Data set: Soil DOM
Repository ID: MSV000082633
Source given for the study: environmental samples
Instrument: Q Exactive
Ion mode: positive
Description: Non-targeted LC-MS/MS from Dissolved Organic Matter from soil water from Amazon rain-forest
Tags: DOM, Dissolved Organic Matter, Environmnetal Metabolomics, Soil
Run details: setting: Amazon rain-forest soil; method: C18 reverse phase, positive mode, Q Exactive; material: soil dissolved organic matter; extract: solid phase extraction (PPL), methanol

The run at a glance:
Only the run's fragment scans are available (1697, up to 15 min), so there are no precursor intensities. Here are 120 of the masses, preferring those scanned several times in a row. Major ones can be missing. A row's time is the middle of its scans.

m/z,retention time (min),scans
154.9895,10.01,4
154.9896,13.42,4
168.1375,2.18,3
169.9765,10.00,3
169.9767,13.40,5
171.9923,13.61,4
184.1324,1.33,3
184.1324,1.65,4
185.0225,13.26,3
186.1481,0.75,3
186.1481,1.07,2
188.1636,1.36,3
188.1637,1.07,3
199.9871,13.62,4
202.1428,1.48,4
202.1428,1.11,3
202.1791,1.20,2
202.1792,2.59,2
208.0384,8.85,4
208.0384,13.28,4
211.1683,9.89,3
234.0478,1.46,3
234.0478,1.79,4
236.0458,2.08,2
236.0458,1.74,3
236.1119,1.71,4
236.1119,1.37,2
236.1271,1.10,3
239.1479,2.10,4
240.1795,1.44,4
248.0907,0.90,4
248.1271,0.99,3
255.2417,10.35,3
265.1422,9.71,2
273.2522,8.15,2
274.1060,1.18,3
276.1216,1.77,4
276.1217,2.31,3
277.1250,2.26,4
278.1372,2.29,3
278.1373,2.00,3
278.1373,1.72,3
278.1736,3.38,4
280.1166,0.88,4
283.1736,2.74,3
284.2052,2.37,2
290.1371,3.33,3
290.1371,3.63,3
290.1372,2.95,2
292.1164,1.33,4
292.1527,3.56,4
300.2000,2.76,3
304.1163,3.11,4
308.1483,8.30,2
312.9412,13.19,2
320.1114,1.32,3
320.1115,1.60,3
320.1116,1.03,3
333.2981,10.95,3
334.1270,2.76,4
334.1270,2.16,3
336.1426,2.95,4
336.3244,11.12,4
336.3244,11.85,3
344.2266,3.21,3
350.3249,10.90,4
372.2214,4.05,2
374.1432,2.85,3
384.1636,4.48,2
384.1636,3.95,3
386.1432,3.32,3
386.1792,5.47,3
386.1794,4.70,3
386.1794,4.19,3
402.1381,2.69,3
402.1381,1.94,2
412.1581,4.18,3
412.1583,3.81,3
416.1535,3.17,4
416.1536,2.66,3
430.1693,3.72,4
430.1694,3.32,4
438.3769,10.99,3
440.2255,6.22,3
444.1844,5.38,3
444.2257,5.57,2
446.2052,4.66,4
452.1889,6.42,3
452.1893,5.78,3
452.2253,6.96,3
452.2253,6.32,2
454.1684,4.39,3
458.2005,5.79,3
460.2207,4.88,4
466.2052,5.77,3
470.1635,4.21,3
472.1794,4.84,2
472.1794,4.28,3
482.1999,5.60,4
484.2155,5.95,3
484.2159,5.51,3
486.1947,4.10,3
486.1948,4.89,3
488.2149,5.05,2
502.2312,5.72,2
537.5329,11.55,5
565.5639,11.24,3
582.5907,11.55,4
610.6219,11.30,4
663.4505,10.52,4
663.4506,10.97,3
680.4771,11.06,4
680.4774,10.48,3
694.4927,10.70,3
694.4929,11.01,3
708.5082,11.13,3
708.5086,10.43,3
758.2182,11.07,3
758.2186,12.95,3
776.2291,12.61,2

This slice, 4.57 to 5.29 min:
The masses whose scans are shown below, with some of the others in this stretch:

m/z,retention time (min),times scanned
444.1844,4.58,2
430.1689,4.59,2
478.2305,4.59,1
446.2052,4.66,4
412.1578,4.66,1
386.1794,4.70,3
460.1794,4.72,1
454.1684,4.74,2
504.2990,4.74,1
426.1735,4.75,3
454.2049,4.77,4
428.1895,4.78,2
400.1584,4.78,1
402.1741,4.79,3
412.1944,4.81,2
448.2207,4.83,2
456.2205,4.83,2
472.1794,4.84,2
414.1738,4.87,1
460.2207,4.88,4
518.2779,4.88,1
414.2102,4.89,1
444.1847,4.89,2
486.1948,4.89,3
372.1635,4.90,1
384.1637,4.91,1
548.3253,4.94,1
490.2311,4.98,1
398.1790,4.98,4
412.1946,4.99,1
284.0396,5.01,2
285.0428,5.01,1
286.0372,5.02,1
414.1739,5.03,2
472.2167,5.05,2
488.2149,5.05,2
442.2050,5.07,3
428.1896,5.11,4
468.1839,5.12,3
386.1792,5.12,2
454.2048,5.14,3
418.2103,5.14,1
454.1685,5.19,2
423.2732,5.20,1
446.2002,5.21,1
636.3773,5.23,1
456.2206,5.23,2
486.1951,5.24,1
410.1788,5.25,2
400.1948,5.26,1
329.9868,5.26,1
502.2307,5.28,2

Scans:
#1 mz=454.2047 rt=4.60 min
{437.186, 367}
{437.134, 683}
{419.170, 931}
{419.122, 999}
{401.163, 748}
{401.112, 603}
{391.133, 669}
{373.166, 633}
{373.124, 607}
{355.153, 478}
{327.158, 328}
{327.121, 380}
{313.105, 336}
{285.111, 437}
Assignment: Ion C22H32NO9+, likely [M+NH4]+ of C22H28O9; structure open.

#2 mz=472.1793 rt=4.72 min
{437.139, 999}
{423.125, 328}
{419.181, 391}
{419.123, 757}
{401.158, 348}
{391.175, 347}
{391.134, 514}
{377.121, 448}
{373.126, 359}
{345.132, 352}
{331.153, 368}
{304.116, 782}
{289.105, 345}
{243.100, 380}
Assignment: Tentative composition C21H30NO11+. (p = 0.81).
Peak formulas, by exact mass: 243.100 = C15H15O3+ | 289.105 = C16H17O5+ | 304.116 = C16H18NO5+ | 331.153 = C19H23O5+ | 345.132 = C19H21O6+ | 373.126 = C20H21O7+ | 377.121 = C19H21O8+

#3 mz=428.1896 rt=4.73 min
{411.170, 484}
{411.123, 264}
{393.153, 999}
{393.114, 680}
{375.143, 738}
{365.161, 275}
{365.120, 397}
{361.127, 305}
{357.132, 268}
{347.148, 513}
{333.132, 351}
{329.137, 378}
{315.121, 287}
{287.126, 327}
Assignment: Ion C20H30NO9+, likely [M+NH4]+ of C20H26O9; structure open. (p = 0.96).
Peak formulas, by exact mass: 287.126 = C17H19O4+ | 315.121 = C18H19O5+ | 329.137 = C19H21O5+ | 333.132 = C18H21O6+ | 347.148 = C19H23O6+ | 357.132 = C20H21O6+ | 361.127 = C19H21O7+ | 375.143 = C20H23O7+ loss of 2 H2O + NH3 | 393.153 = C20H25O8+ loss of H2O + NH3

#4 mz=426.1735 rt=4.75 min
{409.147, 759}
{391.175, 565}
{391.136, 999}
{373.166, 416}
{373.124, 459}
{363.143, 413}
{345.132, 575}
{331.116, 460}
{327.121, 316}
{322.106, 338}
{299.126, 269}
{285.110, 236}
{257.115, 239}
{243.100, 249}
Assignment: The ion is C20H28NO9+. (p = 1.00).
Peak formulas, by exact mass: 243.100 = C15H15O3+ | 285.110 = C17H17O4+ | 299.126 = C18H19O4+ | 322.106 = C19H16NO4+ | 327.121 = C19H19O5+ | 331.116 = C18H19O6+ | 345.132 = C19H21O6+ | 363.143 = C19H23O7+ loss of CH5NO2 | 391.136 = C20H23O8+ loss of H2O + NH3 | 409.147 = C20H25O9+ loss of NH3

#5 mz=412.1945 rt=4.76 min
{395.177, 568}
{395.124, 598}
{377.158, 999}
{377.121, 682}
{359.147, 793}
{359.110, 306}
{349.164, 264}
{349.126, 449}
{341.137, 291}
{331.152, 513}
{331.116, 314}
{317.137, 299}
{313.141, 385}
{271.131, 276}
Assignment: Ion C20H30NO8+, likely [M+NH4]+ of C20H26O8; structure open. (p = 0.94).
Peak formulas, by exact mass: 271.131 = C17H19O3+ | 313.141 = C19H21O4+ | 317.137 = C18H21O5+ | 331.116 = C18H19O6+ | 331.152 = C19H23O5+ | 341.137 = C20H21O5+ | 349.126 = C18H21O7+ | 349.164 = C19H25O6+ loss of CH5NO2 | 359.147 = C20H23O6+ loss of 2 H2O + NH3 | 377.158 = C20H25O7+ loss of H2O + NH3

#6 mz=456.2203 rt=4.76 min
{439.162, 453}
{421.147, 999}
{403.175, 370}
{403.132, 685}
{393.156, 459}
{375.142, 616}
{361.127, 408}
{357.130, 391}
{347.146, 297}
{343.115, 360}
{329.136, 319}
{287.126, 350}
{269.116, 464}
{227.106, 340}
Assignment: Ion C22H34NO9+, likely [M+NH4]+ of C22H30O9; structure open.

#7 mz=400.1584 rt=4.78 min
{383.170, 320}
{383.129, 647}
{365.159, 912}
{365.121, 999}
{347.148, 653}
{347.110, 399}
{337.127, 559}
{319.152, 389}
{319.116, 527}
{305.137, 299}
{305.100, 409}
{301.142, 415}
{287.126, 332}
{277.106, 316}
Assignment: Ion C18H26NO9+, likely [M+NH4]+ of C18H22O9; structure open. (p = 0.97).
Peak formulas, by exact mass: 277.106 = C15H17O5+ | 287.126 = C17H19O4+ | 305.100 = C16H17O6+ | 305.137 = C17H21O5+ loss of CH5NO4 | 319.116 = C17H19O6+ | 337.127 = C17H21O7+ loss of CH5NO2 | 347.110 = C18H19O7+ loss of 2 H2O + NH3 | 365.121 = C18H21O8+ loss of H2O + NH3

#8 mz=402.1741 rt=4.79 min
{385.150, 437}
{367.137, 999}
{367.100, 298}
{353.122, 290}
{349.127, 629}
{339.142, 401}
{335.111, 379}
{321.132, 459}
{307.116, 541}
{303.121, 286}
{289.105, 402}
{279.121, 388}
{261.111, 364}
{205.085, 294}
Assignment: Ion C18H28NO9+, likely [M+NH4]+ of C18H24O9; structure open. (p = 0.98).
Peak formulas, by exact mass: 205.085 = C12H13O3+ | 261.111 = C15H17O4+ | 279.121 = C15H19O5+ | 289.105 = C16H17O5+ | 303.121 = C17H19O5+ | 307.116 = C16H19O6+ | 321.132 = C17H21O6+ | 335.111 = C17H19O7+ | 339.142 = C17H23O7+ loss of CH5NO2 | 349.127 = C18H21O7+ loss of 2 H2O + NH3 | 353.122 = C17H21O8+ | 367.137 = C18H23O8+ loss of H2O + NH3

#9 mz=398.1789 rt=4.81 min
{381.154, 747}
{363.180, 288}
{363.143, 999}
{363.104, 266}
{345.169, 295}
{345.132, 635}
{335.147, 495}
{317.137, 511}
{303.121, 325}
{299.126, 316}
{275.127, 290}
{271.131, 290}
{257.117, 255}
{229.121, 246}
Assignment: Ion C19H28NO8+, likely [M+NH4]+ of C19H24O8; structure open. (p = 0.96).
Peak formulas, by exact mass: 229.121 = C15H17O2+ | 257.117 = C16H17O3+ | 271.131 = C17H19O3+ | 275.127 = C16H19O4+ | 299.126 = C18H19O4+ | 303.121 = C17H19O5+ | 317.137 = C18H21O5+ | 335.147 = C18H23O6+ loss of CH5NO2 | 345.132 = C19H21O6+ loss of 2 H2O + NH3 | 363.143 = C19H23O7+ loss of H2O + NH3

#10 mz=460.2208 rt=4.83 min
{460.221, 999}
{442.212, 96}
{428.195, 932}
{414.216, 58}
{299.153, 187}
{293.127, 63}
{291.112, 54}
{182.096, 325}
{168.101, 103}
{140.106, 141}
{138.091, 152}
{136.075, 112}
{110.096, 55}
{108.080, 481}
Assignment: Tentative composition C27H30N3O4+. (p = 0.82).
Peak formulas, by exact mass: 108.080 = C7H10N+ | 110.096 = C7H12N+ | 136.075 = C8H10NO+ | 138.091 = C8H12NO+ | 140.106 = C8H14NO+ | 168.101 = C9H14NO2+ | 182.096 = C13H12N+ | 291.112 = C18H15N2O2+ | 293.127 = C18H17N2O2+ | 299.153 = C21H19N2+ | 414.216 = C26H28N3O2+ loss of CH2O2 | 428.195 = C26H26N3O3+ loss of CH4O | 442.212 = C27H28N3O3+ loss of H2O | 460.221 = C27H30N3O4+ (precursor)

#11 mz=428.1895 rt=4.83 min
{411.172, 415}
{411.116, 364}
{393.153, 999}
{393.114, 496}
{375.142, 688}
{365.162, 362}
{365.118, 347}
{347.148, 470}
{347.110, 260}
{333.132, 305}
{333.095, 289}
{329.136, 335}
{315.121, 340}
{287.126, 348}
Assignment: Ion C20H30NO9+, likely [M+NH4]+ of C20H26O9; structure open. (p = 0.96).
Peak formulas, by exact mass: 287.126 = C17H19O4+ | 315.121 = C18H19O5+ | 329.136 = C19H21O5+ | 333.095 = C17H17O7+ | 333.132 = C18H21O6+ | 347.110 = C18H19O7+ | 347.148 = C19H23O6+ | 375.142 = C20H23O7+ loss of 2 H2O + NH3 | 393.153 = C20H25O8+ loss of H2O + NH3

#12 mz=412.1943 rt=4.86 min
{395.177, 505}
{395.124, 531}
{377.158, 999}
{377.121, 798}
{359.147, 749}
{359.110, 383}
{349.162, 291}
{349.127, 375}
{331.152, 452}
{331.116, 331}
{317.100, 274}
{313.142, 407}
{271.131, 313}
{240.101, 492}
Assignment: Ion C20H30NO8+, likely [M+NH4]+ of C20H26O8; structure open. (p = 0.94).
Peak formulas, by exact mass: 271.131 = C17H19O3+ | 313.142 = C19H21O4+ | 317.100 = C17H17O6+ | 331.116 = C18H19O6+ | 331.152 = C19H23O5+ | 349.127 = C18H21O7+ | 359.147 = C20H23O6+ loss of 2 H2O + NH3 | 377.158 = C20H25O7+ loss of H2O + NH3

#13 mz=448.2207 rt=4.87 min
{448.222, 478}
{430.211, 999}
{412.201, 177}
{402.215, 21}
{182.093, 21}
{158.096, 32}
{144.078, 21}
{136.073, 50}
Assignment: Ion C26H30N3O4+, likely [M+H]+ of C26H29N3O4; structure open. (p = 0.77).
Peak formulas, by exact mass: 412.201 = C26H26N3O2+ loss of 2 H2O | 430.211 = C26H28N3O3+ loss of H2O | 448.222 = C26H30N3O4+ (precursor)

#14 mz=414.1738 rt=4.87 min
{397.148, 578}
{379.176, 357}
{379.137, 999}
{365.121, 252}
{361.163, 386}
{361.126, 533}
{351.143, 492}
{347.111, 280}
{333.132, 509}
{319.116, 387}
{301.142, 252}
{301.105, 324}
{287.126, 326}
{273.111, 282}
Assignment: Ion C19H28NO9+, likely [M+NH4]+ of C19H24O9; structure open. (p = 0.96).
Peak formulas, by exact mass: 273.111 = C16H17O4+ | 287.126 = C17H19O4+ | 301.105 = C17H17O5+ | 301.142 = C18H21O4+ | 319.116 = C17H19O6+ | 333.132 = C18H21O6+ | 347.111 = C18H19O7+ | 351.143 = C18H23O7+ loss of CH5NO2 | 361.126 = C19H21O7+ loss of 2 H2O + NH3 | 365.121 = C18H21O8+ | 379.137 = C19H23O8+ loss of H2O + NH3 | 397.148 = C19H25O9+ loss of NH3

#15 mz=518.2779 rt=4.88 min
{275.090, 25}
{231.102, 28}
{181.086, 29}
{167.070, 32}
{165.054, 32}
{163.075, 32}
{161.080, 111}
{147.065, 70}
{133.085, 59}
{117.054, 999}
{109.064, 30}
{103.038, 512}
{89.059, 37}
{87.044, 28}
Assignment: [M+NH4]+ of C21H40O13; best candidate, uncertain: COC(=O)COCCOCCOCCOCCOCCOCCOCCOCCOCC(=O)O. (p = 0.63). Class: Carboxylic acids and derivatives.
Chance of each structure for C21H40O13 [M+NH4]+: COC(=O)COCCOCCOCCOCCOCCOCCOCCOCCOCC(=O)O, p=0.63 | other, p=0.37
Peak formulas, by exact mass: 103.038 = C4H7O3+ | 117.054 = C5H9O3+ | 133.085 = C6H13O3+ | 147.065 = C6H11O4+ | 161.080 = C7H13O4+

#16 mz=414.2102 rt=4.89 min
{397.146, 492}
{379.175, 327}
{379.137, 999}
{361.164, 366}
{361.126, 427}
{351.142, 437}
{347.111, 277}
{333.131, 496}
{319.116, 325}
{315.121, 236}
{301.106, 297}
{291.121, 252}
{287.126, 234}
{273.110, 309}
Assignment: Ion C20H32NO8+, likely [M+NH4]+ of C20H28O8; structure open. (p = 0.95).
Peak formulas, by exact mass: 287.126 = C17H19O4+ | 301.106 = C17H17O5+ | 315.121 = C18H19O5+ | 319.116 = C17H19O6+ | 333.131 = C18H21O6+ | 351.142 = C18H23O7+ | 361.164 = C20H25O6+ loss of 2 H2O + NH3

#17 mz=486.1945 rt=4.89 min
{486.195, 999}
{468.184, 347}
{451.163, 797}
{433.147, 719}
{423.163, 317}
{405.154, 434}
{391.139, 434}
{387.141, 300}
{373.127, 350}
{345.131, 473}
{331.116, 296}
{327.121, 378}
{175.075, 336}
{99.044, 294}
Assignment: Tentative composition C22H32NO11+. (p = 0.81).
Peak formulas, by exact mass: 99.044 = C5H7O2+ | 175.075 = C11H11O2+ | 327.121 = C19H19O5+ | 345.131 = C19H21O6+ | 373.127 = C20H21O7+ | 405.154 = C21H25O8+ | 423.163 = C21H27O9+ loss of CH5NO2 | 433.147 = C22H25O9+ loss of 2 H2O + NH3 | 468.184 = C22H30NO10+ loss of H2O | 486.195 = C22H32NO11+ (precursor)

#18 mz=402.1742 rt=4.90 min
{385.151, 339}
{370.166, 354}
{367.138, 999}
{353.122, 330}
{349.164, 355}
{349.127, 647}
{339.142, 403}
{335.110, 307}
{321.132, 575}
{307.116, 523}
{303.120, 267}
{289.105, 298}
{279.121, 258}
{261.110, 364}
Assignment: Ion C18H28NO9+, likely [M+NH4]+ of C18H24O9; structure open. (p = 0.96).
Peak formulas, by exact mass: 261.110 = C15H17O4+ | 279.121 = C15H19O5+ | 289.105 = C16H17O5+ | 307.116 = C16H19O6+ | 321.132 = C17H21O6+ | 335.110 = C17H19O7+ | 339.142 = C17H23O7+ loss of CH5NO2 | 349.127 = C18H21O7+ loss of 2 H2O + NH3 | 353.122 = C17H21O8+ | 367.138 = C18H23O8+ loss of H2O + NH3

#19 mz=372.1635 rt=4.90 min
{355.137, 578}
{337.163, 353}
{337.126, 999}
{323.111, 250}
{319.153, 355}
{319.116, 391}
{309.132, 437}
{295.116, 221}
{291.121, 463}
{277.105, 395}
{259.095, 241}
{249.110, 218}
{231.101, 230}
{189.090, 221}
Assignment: Ion C17H26NO8+, likely [M+NH4]+ of C17H22O8; structure open. (p = 0.98).
Peak formulas, by exact mass: 189.090 = C12H13O2+ | 231.101 = C14H15O3+ | 249.110 = C14H17O4+ | 259.095 = C15H15O4+ | 277.105 = C15H17O5+ | 291.121 = C16H19O5+ | 295.116 = C15H19O6+ loss of C2H7NO2 | 309.132 = C16H21O6+ loss of CH5NO2 | 319.116 = C17H19O6+ loss of 2 H2O + NH3 | 323.111 = C16H19O7+ | 337.126 = C17H21O7+ loss of H2O + NH3 | 355.137 = C17H23O8+ loss of NH3

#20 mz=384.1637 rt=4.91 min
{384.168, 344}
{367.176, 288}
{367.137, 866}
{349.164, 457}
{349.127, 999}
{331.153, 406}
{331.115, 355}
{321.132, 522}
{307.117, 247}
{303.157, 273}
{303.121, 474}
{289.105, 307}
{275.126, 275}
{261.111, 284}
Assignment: Ion C18H26NO8+, likely [M+NH4]+ of C18H22O8; structure open. (p = 0.96).
Peak formulas, by exact mass: 261.111 = C15H17O4+ | 275.126 = C16H19O4+ | 289.105 = C16H17O5+ | 303.121 = C17H19O5+ | 307.117 = C16H19O6+ loss of C2H7NO2 | 321.132 = C17H21O6+ loss of CH5NO2 | 331.115 = C18H19O6+ loss of 2 H2O + NH3 | 349.127 = C18H21O7+ loss of H2O + NH3 | 367.137 = C18H23O8+ loss of NH3 | 384.168 = C18H26NO8+ (precursor)

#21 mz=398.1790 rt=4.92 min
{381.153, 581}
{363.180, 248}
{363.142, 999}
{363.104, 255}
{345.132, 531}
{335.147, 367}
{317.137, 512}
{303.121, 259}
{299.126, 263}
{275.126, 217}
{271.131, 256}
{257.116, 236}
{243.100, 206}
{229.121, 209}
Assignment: Ion C19H28NO8+, likely [M+NH4]+ of C19H24O8; structure open. (p = 0.95).
Peak formulas, by exact mass: 229.121 = C15H17O2+ | 257.116 = C16H17O3+ | 271.131 = C17H19O3+ | 275.126 = C16H19O4+ | 299.126 = C18H19O4+ | 303.121 = C17H19O5+ | 317.137 = C18H21O5+ | 335.147 = C18H23O6+ loss of CH5NO2 | 345.132 = C19H21O6+ loss of 2 H2O + NH3 | 363.142 = C19H23O7+ loss of H2O + NH3 | 381.153 = C19H25O8+ loss of NH3

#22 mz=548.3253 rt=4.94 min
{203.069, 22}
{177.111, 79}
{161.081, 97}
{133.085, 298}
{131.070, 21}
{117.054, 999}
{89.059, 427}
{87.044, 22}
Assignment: Likely COC(=O)COCCOCCOCCOCCOCCOCCOCCOCCOCCOCCO (C23H46O13, [M+NH4]+). (p = 0.72). Class: Carboxylic acids and derivatives.
Chance of each structure for C23H46O13 [M+NH4]+: COC(=O)COCCOCCOCCOCCOCCOCCOCCOCCOCCOCCO, p=0.72 | O=C(O)CCOCCOCCOCCOCCOCCOCCOCCOCCOCCOCCO, p=0.04 | other, p=0.24
Peak formulas, by exact mass: 89.059 = C4H9O2+ | 117.054 = C5H9O3+ | 133.085 = C6H13O3+ | 161.081 = C7H13O4+ | 177.111 = C8H17O4+

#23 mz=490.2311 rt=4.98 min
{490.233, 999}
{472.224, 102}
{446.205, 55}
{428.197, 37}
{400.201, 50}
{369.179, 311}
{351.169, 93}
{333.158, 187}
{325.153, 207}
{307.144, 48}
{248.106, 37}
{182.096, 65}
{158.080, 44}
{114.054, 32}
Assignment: Ion C28H32N3O5+, likely [M+H]+ of C28H31N3O5; structure open. (p = 0.73).
Peak formulas, by exact mass: 114.054 = C5H8NO2+ | 158.080 = C7H12NO3+ | 182.096 = C13H12N+ | 248.106 = C17H14NO+ | 325.153 = C19H21N2O3+ | 333.158 = C21H21N2O2+ | 351.169 = C21H23N2O3+ | 369.179 = C21H25N2O4+ | 400.201 = C25H26N3O2+ loss of C3H6O3 | 446.205 = C26H28N3O4+ loss of C2H4O | 490.233 = C28H32N3O5+ (precursor)

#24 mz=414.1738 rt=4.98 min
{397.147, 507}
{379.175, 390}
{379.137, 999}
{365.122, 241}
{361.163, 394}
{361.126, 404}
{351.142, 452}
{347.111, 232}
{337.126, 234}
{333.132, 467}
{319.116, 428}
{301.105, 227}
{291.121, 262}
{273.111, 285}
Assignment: Ion C19H28NO9+, likely [M+NH4]+ of C19H24O9; structure open. (p = 0.95).
Peak formulas, by exact mass: 273.111 = C16H17O4+ | 291.121 = C16H19O5+ | 301.105 = C17H17O5+ | 319.116 = C17H19O6+ | 333.132 = C18H21O6+ | 337.126 = C17H21O7+ loss of C2H7NO2 | 347.111 = C18H19O7+ | 351.142 = C18H23O7+ loss of CH5NO2 | 361.126 = C19H21O7+ loss of 2 H2O + NH3 | 365.122 = C18H21O8+ | 379.137 = C19H23O8+ loss of H2O + NH3 | 397.147 = C19H25O9+ loss of NH3

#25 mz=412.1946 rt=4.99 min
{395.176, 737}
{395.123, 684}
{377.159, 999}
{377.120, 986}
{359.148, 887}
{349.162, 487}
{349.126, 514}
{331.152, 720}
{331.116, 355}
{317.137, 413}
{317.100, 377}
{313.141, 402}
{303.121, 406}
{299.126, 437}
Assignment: Ion C20H30NO8+, likely [M+NH4]+ of C20H26O8; structure open. (p = 0.96).
Peak formulas, by exact mass: 299.126 = C18H19O4+ | 303.121 = C17H19O5+ | 317.100 = C17H17O6+ | 317.137 = C18H21O5+ | 331.116 = C18H19O6+ | 331.152 = C19H23O5+ | 349.162 = C19H25O6+ loss of CH5NO2 | 359.148 = C20H23O6+ loss of 2 H2O + NH3 | 377.159 = C20H25O7+ loss of H2O + NH3

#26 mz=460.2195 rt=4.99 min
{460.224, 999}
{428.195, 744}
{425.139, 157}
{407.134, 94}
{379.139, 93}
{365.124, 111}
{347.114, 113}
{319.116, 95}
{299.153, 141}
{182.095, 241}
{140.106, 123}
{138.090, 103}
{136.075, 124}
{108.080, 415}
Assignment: Tentative composition C27H30N3O4+. A better scan would help confirm this. (p = 0.77).
Peak formulas, by exact mass: 108.080 = C7H10N+ | 136.075 = C8H10NO+ | 138.090 = C8H12NO+ | 140.106 = C8H14NO+ | 182.095 = C13H12N+ | 299.153 = C21H19N2+ | 347.114 = C21H17NO4+• | 428.195 = C26H26N3O3+ loss of CH4O | 460.224 = C27H30N3O4+ (precursor)

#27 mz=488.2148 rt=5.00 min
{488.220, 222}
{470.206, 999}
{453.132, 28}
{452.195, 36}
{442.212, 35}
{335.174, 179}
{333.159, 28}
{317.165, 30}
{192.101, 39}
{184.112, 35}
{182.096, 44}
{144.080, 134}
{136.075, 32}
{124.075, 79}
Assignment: Ion C28H30N3O5+, likely [M+H]+ of C28H29N3O5; structure open. (p = 0.86).
Peak formulas, by exact mass: 124.075 = C7H10NO+ | 144.080 = C10H10N+ | 182.096 = C13H12N+ | 335.174 = C21H23N2O2+ | 470.206 = C28H28N3O4+ loss of H2O | 488.220 = C28H30N3O5+ (precursor)

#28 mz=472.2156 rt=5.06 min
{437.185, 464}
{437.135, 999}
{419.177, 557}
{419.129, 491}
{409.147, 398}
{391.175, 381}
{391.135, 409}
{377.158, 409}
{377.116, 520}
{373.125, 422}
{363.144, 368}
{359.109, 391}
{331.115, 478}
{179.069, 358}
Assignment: Tentative composition C22H34NO10+.

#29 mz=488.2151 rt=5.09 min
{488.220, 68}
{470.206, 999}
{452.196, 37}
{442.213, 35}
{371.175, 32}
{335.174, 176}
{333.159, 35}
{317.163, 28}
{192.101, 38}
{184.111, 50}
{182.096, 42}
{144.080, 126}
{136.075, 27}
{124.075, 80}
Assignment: Ion C28H30N3O5+, likely [M+H]+ of C28H29N3O5; structure open. (p = 0.88).
Peak formulas, by exact mass: 124.075 = C7H10NO+ | 144.080 = C10H10N+ | 182.096 = C13H12N+ | 184.111 = C13H14N+ | 335.174 = C21H23N2O2+ | 470.206 = C28H28N3O4+ loss of H2O | 488.220 = C28H30N3O5+ (precursor)

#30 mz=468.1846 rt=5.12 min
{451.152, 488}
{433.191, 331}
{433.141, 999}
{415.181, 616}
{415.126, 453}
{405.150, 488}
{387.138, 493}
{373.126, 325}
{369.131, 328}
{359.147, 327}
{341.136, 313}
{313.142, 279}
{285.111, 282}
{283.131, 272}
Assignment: Tentative composition C22H30NO10+. (p = 0.65).
Peak formulas, by exact mass: 283.131 = C18H19O3+ | 285.111 = C17H17O4+ | 313.142 = C19H21O4+ | 341.136 = C20H21O5+ | 359.147 = C20H23O6+ | 369.131 = C21H21O6+ | 373.126 = C20H21O7+ | 415.181 = C19H29NO9+•

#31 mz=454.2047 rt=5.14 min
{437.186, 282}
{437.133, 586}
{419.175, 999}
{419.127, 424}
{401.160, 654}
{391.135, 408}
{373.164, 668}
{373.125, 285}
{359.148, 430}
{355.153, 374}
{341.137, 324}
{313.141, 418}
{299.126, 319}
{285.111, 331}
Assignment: Ion C22H32NO9+, likely [M+NH4]+ of C22H28O9; structure open.

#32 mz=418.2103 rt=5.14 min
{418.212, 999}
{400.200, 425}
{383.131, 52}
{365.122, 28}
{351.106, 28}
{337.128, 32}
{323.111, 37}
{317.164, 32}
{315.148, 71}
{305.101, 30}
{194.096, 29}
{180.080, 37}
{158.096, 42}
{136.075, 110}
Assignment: Tentative composition C25H28N3O3+. (p = 0.65).
Peak formulas, by exact mass: 136.075 = C8H10NO+ | 158.096 = C11H12N+ | 180.080 = C13H10N+ | 194.096 = C14H12N+ | 315.148 = C21H19N2O+ | 317.164 = C21H21N2O+ | 400.200 = C25H26N3O2+ loss of H2O | 418.212 = C25H28N3O3+ (precursor)

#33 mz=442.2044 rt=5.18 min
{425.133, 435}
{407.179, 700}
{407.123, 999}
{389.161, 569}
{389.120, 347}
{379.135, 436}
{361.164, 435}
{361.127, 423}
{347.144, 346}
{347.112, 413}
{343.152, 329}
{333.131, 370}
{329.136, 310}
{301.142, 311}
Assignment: Ion C21H32NO9+, likely [M+NH4]+ of C21H28O9; structure open.

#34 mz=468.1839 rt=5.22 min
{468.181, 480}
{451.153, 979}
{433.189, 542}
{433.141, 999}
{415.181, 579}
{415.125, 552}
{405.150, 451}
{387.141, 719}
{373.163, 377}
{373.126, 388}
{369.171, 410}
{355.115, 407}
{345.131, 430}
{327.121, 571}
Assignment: Tentative composition C22H30NO10+. (p = 0.65).
Peak formulas, by exact mass: 327.121 = C19H19O5+ | 345.131 = C19H21O6+ | 355.115 = C20H19O6+ | 373.126 = C20H21O7+ | 373.163 = C21H25O6+ loss of CH5NO4 | 415.181 = C19H29NO9+• | 468.181 = C22H30NO10+ (precursor)

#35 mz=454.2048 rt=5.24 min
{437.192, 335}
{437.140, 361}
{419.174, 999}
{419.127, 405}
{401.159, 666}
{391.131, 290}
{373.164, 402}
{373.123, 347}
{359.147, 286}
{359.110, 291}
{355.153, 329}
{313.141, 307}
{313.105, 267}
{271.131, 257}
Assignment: Ion C22H32NO9+, likely [M+NH4]+ of C22H28O9; structure open.

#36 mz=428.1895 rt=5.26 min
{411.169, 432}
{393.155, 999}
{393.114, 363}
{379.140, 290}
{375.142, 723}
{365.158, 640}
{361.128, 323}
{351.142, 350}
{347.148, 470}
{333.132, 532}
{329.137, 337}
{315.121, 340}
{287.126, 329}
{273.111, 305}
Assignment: Ion C20H30NO9+, likely [M+NH4]+ of C20H26O9; structure open. (p = 0.96).
Peak formulas, by exact mass: 287.126 = C17H19O4+ | 315.121 = C18H19O5+ | 329.137 = C19H21O5+ | 333.132 = C18H21O6+ | 347.148 = C19H23O6+ | 351.142 = C18H23O7+ loss of C2H7NO2 | 361.128 = C19H21O7+ | 365.158 = C19H25O7+ loss of CH5NO2 | 375.142 = C20H23O7+ loss of 2 H2O + NH3

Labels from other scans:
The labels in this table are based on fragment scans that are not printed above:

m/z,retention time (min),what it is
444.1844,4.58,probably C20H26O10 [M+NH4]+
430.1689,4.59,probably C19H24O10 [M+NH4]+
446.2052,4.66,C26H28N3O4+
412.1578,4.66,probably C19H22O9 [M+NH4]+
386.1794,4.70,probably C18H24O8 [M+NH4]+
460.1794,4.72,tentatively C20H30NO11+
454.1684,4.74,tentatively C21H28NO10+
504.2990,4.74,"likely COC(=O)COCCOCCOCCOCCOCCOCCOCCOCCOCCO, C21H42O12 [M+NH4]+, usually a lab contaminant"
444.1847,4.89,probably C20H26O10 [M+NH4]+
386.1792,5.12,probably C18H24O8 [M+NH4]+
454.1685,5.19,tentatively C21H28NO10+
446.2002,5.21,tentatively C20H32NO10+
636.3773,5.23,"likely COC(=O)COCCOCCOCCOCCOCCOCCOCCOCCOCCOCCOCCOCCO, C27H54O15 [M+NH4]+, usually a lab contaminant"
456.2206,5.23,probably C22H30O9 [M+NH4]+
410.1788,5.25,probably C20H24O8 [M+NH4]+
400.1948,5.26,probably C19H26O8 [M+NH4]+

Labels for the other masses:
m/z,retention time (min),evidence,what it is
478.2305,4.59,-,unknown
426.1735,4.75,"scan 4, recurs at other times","C20H28NO9+ (perhaps background, or a peak's tail)"
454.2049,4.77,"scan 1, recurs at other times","probably C22H28O9 [M+NH4]+ (perhaps background, or a peak's tail)"
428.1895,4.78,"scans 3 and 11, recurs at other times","probably C20H26O9 [M+NH4]+ (perhaps background, or a peak's tail)"
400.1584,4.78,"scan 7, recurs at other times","probably C18H22O9 [M+NH4]+ (perhaps background, or a peak's tail)"
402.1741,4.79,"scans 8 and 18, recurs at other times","probably C18H24O9 [M+NH4]+ (perhaps background, or a peak's tail)"
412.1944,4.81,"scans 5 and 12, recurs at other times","probably C20H26O8 [M+NH4]+ (perhaps background, or a peak's tail)"
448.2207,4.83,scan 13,probably C26H29N3O4 [M+H]+
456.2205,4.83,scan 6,probably C22H30O9 [M+NH4]+
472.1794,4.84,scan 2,tentatively C21H30NO11+
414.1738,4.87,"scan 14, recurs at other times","probably C19H24O9 [M+NH4]+ (perhaps background, or a peak's tail)"
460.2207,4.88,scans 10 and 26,tentatively C27H30N3O4+
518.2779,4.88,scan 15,"tentatively COC(=O)COCCOCCOCCOCCOCCOCCOCCOCCOCC(=O)O, C21H40O13 [M+NH4]+, usually a lab contaminant"
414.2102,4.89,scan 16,probably C20H28O8 [M+NH4]+
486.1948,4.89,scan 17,tentatively C22H32NO11+
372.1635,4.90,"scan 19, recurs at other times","probably C17H22O8 [M+NH4]+ (perhaps background, or a peak's tail)"
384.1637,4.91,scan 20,probably C18H22O8 [M+NH4]+
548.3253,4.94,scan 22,"likely COC(=O)COCCOCCOCCOCCOCCOCCOCCOCCOCCOCCO, C23H46O13 [M+NH4]+, usually a lab contaminant"
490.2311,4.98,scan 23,probably C28H31N3O5 [M+H]+
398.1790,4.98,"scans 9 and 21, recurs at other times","probably C19H24O8 [M+NH4]+ (perhaps background, or a peak's tail)"
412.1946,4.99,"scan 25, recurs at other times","probably C20H26O8 [M+NH4]+ (perhaps background, or a peak's tail)"
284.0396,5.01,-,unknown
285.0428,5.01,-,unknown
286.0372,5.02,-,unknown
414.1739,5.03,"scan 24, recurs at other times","probably C19H24O9 [M+NH4]+ (perhaps background, or a peak's tail)"
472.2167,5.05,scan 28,tentatively C22H34NO10+
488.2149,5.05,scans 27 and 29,probably C28H29N3O5 [M+H]+
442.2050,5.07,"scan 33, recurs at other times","probably C21H28O9 [M+NH4]+ (perhaps background, or a peak's tail)"
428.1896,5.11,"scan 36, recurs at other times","probably C20H26O9 [M+NH4]+ (perhaps background, or a peak's tail)"
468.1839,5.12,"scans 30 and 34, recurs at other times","tentatively C22H30NO10+ (perhaps background, or a peak's tail)"
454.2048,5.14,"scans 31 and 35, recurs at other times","probably C22H28O9 [M+NH4]+ (perhaps background, or a peak's tail)"
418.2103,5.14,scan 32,tentatively C25H28N3O3+
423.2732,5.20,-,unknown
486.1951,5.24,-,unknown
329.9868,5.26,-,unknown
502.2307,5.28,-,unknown